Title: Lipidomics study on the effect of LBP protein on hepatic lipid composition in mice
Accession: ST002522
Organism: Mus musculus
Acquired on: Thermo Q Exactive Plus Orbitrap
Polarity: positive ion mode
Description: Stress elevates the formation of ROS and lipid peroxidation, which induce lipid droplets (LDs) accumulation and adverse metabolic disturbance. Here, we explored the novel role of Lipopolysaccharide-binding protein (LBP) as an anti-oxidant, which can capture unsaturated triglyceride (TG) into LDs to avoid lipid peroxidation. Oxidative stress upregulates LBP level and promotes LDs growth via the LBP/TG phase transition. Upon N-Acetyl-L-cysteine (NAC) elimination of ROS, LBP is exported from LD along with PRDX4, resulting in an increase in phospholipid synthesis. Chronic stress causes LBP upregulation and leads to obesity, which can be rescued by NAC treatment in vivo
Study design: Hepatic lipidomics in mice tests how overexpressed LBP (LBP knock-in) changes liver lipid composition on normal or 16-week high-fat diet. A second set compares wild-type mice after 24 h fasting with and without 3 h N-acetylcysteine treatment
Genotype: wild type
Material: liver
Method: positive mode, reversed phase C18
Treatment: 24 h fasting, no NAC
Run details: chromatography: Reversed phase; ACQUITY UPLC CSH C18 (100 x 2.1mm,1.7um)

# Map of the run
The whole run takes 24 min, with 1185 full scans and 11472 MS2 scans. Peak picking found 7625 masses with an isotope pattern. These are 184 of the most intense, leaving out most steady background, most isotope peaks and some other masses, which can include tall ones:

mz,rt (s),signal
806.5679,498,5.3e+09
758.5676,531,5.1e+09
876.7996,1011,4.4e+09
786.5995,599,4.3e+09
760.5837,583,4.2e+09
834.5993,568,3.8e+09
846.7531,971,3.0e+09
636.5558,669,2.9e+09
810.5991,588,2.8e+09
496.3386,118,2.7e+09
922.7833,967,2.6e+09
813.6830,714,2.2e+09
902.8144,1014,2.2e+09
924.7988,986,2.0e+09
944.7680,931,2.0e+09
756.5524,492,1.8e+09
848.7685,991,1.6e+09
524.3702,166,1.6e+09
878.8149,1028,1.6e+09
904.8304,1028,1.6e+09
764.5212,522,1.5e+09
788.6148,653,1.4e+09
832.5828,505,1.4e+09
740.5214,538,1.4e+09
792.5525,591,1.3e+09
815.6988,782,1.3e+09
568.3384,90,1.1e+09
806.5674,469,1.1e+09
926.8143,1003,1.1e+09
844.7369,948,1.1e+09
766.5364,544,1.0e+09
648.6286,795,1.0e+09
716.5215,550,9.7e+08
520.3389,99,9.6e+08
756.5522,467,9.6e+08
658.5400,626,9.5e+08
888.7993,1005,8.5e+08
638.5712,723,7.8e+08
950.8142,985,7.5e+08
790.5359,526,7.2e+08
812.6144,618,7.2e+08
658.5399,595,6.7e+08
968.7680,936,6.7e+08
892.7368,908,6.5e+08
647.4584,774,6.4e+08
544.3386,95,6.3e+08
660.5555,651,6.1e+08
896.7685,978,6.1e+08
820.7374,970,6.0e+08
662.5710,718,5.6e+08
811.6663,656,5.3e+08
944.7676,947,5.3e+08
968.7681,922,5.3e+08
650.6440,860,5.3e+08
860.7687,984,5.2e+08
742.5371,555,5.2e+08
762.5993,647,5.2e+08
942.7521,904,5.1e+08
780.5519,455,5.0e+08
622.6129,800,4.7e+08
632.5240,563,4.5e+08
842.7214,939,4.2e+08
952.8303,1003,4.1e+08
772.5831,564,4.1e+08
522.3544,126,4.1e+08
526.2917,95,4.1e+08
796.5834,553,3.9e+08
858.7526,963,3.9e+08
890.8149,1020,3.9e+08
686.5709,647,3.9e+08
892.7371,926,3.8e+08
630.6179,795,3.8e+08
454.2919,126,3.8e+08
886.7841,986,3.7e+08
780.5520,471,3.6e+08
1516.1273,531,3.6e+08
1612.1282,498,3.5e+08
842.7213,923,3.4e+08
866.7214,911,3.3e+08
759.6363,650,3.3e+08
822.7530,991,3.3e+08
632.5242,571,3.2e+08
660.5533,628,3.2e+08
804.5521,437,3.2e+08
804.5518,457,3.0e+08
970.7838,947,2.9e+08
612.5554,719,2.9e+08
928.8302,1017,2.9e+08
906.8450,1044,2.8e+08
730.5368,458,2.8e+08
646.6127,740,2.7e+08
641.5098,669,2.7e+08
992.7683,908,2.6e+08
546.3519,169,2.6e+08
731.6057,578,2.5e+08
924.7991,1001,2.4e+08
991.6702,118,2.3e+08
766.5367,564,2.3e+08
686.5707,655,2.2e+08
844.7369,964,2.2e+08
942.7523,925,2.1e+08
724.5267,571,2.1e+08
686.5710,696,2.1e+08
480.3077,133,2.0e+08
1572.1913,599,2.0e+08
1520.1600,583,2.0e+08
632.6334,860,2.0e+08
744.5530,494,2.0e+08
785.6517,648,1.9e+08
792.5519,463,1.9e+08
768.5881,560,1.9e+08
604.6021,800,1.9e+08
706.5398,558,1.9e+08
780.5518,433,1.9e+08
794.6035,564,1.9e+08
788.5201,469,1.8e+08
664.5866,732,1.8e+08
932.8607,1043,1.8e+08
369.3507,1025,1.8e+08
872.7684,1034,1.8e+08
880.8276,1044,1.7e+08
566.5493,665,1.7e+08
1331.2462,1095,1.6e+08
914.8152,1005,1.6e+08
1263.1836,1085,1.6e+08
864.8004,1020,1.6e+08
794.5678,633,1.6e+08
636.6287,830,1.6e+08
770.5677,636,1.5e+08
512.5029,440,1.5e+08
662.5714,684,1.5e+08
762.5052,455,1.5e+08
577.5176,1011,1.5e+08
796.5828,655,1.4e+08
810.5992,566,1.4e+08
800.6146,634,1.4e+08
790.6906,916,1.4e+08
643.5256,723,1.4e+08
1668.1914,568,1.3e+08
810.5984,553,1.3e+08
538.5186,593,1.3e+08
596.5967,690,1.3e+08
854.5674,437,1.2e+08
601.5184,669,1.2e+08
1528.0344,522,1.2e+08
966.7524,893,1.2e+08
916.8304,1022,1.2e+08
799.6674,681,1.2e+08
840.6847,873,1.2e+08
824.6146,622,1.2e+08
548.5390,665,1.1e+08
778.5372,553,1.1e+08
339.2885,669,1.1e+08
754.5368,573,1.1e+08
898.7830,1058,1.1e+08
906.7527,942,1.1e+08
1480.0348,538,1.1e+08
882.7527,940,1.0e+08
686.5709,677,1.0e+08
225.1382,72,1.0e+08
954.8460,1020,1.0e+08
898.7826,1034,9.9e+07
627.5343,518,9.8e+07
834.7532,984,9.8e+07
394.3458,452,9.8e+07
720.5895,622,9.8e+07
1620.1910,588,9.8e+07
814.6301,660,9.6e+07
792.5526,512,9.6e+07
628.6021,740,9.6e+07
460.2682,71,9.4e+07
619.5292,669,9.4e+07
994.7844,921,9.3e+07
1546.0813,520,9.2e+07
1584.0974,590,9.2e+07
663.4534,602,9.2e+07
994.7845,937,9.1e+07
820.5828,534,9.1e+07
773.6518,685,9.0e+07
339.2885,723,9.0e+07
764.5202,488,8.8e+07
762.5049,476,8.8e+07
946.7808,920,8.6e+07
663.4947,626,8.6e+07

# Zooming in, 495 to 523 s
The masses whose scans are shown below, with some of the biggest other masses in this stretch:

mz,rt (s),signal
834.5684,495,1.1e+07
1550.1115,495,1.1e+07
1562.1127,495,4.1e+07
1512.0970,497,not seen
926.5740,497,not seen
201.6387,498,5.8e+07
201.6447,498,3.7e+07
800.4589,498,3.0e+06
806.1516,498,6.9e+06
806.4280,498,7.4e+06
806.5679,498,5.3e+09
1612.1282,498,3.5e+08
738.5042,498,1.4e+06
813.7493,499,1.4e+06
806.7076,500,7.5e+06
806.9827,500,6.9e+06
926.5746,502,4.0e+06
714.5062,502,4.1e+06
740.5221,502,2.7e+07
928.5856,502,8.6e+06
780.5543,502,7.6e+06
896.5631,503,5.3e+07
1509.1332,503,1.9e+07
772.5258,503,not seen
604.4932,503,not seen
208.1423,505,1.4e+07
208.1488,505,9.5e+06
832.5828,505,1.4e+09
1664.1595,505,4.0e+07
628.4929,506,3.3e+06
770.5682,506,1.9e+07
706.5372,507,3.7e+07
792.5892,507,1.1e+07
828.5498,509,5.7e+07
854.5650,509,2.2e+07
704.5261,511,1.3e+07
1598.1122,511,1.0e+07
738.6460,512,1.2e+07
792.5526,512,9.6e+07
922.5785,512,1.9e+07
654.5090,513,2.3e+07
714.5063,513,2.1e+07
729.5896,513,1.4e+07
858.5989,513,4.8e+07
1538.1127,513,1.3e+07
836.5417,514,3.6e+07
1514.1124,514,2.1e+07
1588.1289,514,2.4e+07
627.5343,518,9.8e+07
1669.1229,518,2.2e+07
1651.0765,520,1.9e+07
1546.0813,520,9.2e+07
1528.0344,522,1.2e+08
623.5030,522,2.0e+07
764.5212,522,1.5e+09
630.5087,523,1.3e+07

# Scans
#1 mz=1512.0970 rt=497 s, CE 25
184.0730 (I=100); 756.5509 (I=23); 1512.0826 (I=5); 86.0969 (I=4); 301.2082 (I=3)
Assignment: Probably PC 34:3, C42H78NO8P, as [2M+H]+. Another ion of the same compound would help confirm this.
Assigned peaks: 184.0730: C5H15NO4P+

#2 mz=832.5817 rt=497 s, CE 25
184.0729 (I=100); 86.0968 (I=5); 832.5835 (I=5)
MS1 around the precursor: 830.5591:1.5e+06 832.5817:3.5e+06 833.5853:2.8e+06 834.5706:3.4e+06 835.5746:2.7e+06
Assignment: C48H83NO8P+; most likely C48H82NO8P as [M+H]+. No structure assigned. Likely class: Glycerophospholipids.
Assigned peaks: 86.0968: C5H12N+ | 184.0729: C5H15NO4P+ | 832.5835: precursor

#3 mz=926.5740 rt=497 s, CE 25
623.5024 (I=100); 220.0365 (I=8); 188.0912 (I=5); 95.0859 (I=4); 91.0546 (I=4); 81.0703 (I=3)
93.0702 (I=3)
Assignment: The ion is C49H85NO13P+. Likely class: Glycerophospholipids.
Assigned peaks: 95.0859: C7H11+ | 188.0912: C8H14NO4+ | 220.0365: C7H11NO5P+

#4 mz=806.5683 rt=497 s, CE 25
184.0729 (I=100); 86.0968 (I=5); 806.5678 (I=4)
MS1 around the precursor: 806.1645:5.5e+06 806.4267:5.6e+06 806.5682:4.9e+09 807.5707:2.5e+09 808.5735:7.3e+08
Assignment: [M+H]+ of PC 38:6, C46H80NO8P.
Assigned peaks: 86.0968: C5H12N+ | 184.0729: C5H15NO4P+ | 806.5678: precursor

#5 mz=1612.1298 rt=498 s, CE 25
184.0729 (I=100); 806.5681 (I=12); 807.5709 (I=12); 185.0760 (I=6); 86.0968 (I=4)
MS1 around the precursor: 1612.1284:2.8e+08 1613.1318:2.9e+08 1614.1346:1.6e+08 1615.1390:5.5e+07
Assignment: Elutes with scan 4, and the two masses fit one molecule, C46H80NO8P, as [M+H]+ there and [2M+H]+ here. Probably PC 38:6, C46H80NO8P, as [2M+H]+. Another ion of the same compound would help confirm this.
Assigned peaks: 86.0968: C5H12N+ | 184.0729: C5H15NO4P+

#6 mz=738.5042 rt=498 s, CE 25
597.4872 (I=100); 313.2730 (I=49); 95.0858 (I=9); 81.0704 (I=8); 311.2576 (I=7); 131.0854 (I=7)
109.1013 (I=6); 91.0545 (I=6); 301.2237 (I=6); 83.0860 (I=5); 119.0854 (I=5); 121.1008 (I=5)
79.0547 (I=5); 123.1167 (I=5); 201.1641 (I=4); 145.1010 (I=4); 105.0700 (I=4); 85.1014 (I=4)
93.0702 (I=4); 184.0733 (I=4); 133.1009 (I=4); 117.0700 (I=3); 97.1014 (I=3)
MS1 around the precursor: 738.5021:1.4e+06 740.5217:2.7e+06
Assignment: Level 3: PE 36:5 | C41H72NO8P | [M+H]+.
Assigned peaks: 79.0547: C6H7+ | 81.0704: C6H9+ | 83.0860: C6H11+ | 91.0545: C7H7+ | 95.0858: C7H11+ | 105.0700: C8H9+ | 109.1013: C8H13+ | 119.0854: C9H11+ | 121.1008: C9H13+ | 123.1167: C9H15+ | 131.0854: C10H11+ | 145.1010: C11H13+ | 201.1641: C15H21+ | 311.2576: C19H35O3+ | 313.2730: C19H37O3+

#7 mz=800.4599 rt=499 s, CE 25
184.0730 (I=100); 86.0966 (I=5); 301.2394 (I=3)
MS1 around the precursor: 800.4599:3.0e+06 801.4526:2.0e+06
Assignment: Probably PE 38:7, C43H72NO8P, as [M+K]+. Another ion of the same compound would help confirm this.
Assigned peaks: 86.0966: C5H12N+

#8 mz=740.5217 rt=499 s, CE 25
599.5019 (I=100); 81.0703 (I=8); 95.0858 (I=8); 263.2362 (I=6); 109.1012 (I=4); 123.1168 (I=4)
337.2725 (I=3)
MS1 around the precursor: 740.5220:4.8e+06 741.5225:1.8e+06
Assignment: Fragments are those of a phosphatidylethanolamine. Mass fits PE 36:4, C41H74NO8P, as [M+H]+.
Assigned peaks: 81.0703: C6H9+ | 95.0858: C7H11+ | 109.1012: C8H13+ | 599.5019: C39H67O4+

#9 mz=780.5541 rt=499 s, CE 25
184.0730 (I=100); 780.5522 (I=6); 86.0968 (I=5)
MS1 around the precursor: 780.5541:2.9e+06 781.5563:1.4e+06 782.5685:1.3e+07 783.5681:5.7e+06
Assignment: C44H79NO8P+; most likely C44H78NO8P as [M+H]+. No structure assigned. Likely class: Glycerophospholipids.
Assigned peaks: 86.0968: C5H12N+ | 184.0730: C5H15NO4P+ | 780.5522: precursor

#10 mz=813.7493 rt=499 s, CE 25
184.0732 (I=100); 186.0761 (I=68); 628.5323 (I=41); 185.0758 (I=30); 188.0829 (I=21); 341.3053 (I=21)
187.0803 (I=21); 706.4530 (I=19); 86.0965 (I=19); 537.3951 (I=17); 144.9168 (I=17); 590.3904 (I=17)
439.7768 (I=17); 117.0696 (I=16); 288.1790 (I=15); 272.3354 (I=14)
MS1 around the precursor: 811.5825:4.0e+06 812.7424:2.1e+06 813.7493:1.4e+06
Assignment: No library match. No confident formula. Small ions: 117.0696 C9H9+, 86.0965 C5H12N+.

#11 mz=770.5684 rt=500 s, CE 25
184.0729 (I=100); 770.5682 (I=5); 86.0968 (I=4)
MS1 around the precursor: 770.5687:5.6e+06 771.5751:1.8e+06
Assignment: The ion is C43H81NO8P+. Likely class: Glycerophospholipids.
Assigned peaks: 184.0729: C5H15NO4P+ | 770.5682: precursor

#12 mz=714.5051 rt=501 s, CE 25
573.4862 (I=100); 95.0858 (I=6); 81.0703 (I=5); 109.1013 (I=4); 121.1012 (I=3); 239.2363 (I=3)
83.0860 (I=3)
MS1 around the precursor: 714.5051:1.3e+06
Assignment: phosphatidylethanolamine; PE 34:3; C39H72NO8P; [M+H]+.
Assigned peaks: 81.0703: C6H9+ | 95.0858: C7H11+

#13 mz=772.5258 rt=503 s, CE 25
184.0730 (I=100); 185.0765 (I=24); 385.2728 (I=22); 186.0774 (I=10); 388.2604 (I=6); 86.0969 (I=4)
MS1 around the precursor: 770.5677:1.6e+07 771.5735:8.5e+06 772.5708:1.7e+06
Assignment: The ion is C45H75NO7P+. Likely class: Glycerophospholipids.
Assigned peaks: 86.0969: C5H12N+ | 184.0730: C5H15NO4P+ | 388.2604: C20H39NO4P+

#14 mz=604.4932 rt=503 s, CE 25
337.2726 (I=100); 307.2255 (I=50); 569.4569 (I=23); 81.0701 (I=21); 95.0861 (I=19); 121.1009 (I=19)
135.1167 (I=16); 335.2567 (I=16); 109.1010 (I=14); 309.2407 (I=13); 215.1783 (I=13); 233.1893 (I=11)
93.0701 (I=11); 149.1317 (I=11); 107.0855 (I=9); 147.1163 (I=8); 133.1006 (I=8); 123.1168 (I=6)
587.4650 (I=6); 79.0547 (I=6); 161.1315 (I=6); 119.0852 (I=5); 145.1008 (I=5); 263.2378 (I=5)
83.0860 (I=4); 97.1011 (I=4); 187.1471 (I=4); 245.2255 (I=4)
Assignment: [M+NH4]+ of DG 16:3_18:2, C37H62O5 (rule-based lipid annotation).
Assigned peaks: 79.0547: C6H7+ | 81.0701: C6H9+ | 83.0860: C6H11+ | 93.0701: C7H9+ | 95.0861: C7H11+ | 97.1011: C7H13+ | 107.0855: C8H11+ | 109.1010: C8H13+ | 119.0852: C9H11+ | 121.1009: C9H13+ | 123.1168: C9H15+ | 133.1006: C10H13+ | 135.1167: C10H15+ | 145.1008: C11H13+ | 147.1163: C11H15+ | 263.2378: C18H31O+ | 569.4569: C37H61O4+ (H2O + NH3 lost)

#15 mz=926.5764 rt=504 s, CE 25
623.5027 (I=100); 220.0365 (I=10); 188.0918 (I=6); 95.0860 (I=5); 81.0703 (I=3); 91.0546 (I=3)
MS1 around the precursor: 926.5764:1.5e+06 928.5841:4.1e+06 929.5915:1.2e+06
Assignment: C49H85NO13P+; most likely C49H84NO13P as [M+H]+. No structure assigned. Likely class: Glycerophospholipids.
Candidates for C49H84NO13P [M+H]+, with the chance of each: CCC=CCC=CCC=CCC=CCC=CCC=CCCC(=O)OC(COC(=O)CCCCCCCCCCCCCCC)COP(=O)(O)OCCNCC1(O)OCC(O)C(O)C1O, p=0.47 | other, p=0.53
Assigned peaks: 95.0860: C7H11+ | 188.0918: C8H14NO4+ | 220.0365: C7H11NO5P+

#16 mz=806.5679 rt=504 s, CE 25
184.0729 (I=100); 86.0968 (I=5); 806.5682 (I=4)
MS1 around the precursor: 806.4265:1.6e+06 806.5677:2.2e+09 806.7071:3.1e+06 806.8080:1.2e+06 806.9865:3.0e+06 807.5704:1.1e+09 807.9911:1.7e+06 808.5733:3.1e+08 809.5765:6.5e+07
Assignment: [M+H]+ of PC 38:6, C46H80NO8P.
Assigned peaks: 86.0968: C5H12N+ | 184.0729: C5H15NO4P+ | 806.5682: precursor

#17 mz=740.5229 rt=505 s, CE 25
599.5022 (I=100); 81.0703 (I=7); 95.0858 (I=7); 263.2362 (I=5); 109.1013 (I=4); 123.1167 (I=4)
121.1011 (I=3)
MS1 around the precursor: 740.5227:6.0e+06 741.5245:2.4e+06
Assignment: phosphatidylethanolamine; PE 36:4; C41H74NO8P; [M+H]+. Only the total of carbons and double bonds is known.
Assigned peaks: 81.0703: C6H9+ | 95.0858: C7H11+ | 599.5022: C39H67O4+

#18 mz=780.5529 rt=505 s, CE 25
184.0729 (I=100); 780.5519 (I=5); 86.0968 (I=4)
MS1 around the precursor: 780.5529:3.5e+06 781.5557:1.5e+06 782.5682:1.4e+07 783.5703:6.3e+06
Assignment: C44H79NO8P+; most likely C44H78NO8P as [M+H]+. No structure assigned. Likely class: Glycerophospholipids.
Assigned peaks: 86.0968: C5H12N+ | 184.0729: C5H15NO4P+ | 780.5519: precursor

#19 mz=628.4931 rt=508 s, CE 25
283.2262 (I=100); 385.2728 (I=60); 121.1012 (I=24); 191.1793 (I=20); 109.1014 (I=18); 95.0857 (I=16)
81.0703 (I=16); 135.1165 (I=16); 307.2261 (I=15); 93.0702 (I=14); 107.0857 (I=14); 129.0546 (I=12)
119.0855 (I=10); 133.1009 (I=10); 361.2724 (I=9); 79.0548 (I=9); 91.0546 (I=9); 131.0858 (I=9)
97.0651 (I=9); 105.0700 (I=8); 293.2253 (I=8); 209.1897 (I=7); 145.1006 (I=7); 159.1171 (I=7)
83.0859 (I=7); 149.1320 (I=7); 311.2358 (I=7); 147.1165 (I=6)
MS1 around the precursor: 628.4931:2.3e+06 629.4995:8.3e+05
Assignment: Lipid: DG 14:1_22:6 (C39H62O5, [M+NH4]+). Chain lengths come from the fragments; sn-positions and double-bond positions are open.
Assigned peaks: 79.0548: C6H7+ | 81.0703: C6H9+ | 83.0859: C6H11+ | 91.0546: C7H7+ | 93.0702: C7H9+ | 95.0857: C7H11+ | 97.0651: C6H9O+ | 105.0700: C8H9+ | 107.0857: C8H11+ | 109.1014: C8H13+ | 119.0855: C9H11+ | 121.1012: C9H13+ | 129.0546: C6H9O3+ | 131.0858: C10H11+ | 133.1009: C10H13+ | 135.1165: C10H15+ | 145.1006: C11H13+ | 147.1165: C11H15+ | 149.1320: C11H17+ | 159.1171: C12H15+ | 191.1793: C14H23+ | 209.1897: C14H25O+ | 283.2262: C17H31O3+ | 307.2261: C19H31O3+ | 385.2728: C25H37O3+

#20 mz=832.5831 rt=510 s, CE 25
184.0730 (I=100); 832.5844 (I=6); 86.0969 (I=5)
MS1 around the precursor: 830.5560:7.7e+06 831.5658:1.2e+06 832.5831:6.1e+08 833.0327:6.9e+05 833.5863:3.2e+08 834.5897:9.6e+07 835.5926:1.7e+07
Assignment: C48H83NO8P+; most likely C48H82NO8P as [M+H]+. No structure assigned. Likely class: Glycerophospholipids.
Assigned peaks: 86.0969: C5H12N+ | 184.0730: C5H15NO4P+ | 832.5844: precursor

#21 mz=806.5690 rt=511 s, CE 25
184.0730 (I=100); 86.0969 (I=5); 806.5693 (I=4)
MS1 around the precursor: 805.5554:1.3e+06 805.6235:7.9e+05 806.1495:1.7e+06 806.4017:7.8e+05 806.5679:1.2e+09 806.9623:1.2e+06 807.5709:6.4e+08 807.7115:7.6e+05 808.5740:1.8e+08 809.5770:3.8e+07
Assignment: [M+H]+ of PC 38:6, C46H80NO8P.
Assigned peaks: 86.0969: C5H12N+ | 184.0730: C5H15NO4P+ | 806.5693: precursor

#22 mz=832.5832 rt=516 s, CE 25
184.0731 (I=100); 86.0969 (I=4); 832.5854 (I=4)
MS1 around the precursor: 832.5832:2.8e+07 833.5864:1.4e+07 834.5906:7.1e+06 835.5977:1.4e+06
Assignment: C48H83NO8P+; most likely C48H82NO8P as [M+H]+. No structure assigned. Likely class: Glycerophospholipids.
Assigned peaks: 86.0969: C5H12N+ | 184.0731: C5H15NO4P+ | 832.5854: precursor

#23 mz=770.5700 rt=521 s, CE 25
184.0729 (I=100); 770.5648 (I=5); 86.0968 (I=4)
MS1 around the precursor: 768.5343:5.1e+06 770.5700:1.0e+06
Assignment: The ion is C43H81NO8P+. Likely class: Glycerophospholipids.
Assigned peaks: 184.0729: C5H15NO4P+ | 770.5648: precursor

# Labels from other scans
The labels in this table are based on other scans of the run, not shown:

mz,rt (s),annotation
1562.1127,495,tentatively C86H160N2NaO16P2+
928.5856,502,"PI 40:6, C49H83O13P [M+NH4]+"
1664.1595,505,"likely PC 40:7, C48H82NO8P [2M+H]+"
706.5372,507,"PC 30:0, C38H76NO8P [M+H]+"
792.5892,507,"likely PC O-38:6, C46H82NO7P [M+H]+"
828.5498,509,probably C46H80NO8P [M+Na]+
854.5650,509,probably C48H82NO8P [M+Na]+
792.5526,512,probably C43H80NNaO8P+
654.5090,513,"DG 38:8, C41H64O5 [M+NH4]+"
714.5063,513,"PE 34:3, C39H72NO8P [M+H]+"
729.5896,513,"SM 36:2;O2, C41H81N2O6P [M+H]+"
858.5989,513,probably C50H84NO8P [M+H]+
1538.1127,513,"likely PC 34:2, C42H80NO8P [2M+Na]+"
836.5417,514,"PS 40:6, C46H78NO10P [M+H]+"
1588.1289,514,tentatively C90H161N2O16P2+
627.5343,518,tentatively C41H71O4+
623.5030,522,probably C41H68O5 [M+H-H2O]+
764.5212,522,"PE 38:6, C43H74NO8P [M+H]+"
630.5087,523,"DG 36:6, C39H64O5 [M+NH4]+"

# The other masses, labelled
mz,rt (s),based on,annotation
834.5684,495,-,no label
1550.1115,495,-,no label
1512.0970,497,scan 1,"likely PC 34:3, C42H78NO8P [2M+H]+ (not in the survey scan, so doubtful)"
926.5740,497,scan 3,"C49H85NO13P+ (not in the survey scan, so doubtful)"
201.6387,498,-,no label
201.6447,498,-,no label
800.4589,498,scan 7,"likely PE 38:7, C43H72NO8P [M+K]+"
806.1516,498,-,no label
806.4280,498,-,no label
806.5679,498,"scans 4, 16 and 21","PC 38:6, C46H80NO8P [M+H]+"
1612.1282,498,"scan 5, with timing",probably [2M+H]+ of the molecule that gives 806.5679 (PC 38:6)
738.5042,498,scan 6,"PE 36:5, C41H72NO8P [M+H]+"
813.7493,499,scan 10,no label
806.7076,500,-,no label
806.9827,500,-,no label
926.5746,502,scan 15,probably C49H84NO13P [M+H]+
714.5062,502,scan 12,"PE 34:3, C39H72NO8P [M+H]+"
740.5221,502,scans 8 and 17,"PE 36:4, C41H74NO8P [M+H]+"
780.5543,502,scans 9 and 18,probably C44H78NO8P [M+H]+
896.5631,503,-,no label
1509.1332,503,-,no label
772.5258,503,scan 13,"C45H75NO7P+ (not in the survey scan, so doubtful)"
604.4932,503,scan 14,"DG 16:3_18:2, C37H62O5 [M+NH4]+ (not in the survey scan, so doubtful)"
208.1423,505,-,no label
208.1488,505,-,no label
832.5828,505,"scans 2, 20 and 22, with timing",probably [M+H]+ of the molecule that gives 1664.1595 (likely PC 40:7)
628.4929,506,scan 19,"DG 14:1_22:6, C39H62O5 [M+NH4]+"
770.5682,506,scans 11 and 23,C43H81NO8P+
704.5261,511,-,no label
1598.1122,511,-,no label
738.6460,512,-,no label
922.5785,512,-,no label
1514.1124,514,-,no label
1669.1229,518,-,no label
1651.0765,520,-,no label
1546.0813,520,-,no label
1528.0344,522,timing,probably [2M+H]+ of the molecule that gives 764.5212 (PE 38:6)

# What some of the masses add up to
- At 498 s, 2 masses probably come from one molecule, PC 38:6 (C46H80NO8P): 806.5679 [M+H]+ and 1612.1282 [2M+H]+.
- At 505 s, 2 masses probably come from one molecule, likely PC 40:7 (C48H82NO8P): 1664.1595 [2M+H]+ and 832.5828 [M+H]+.
- At 522 s, 2 masses probably come from one molecule, PE 38:6 (C43H74NO8P): 764.5212 [M+H]+ and 1528.0344 [2M+H]+.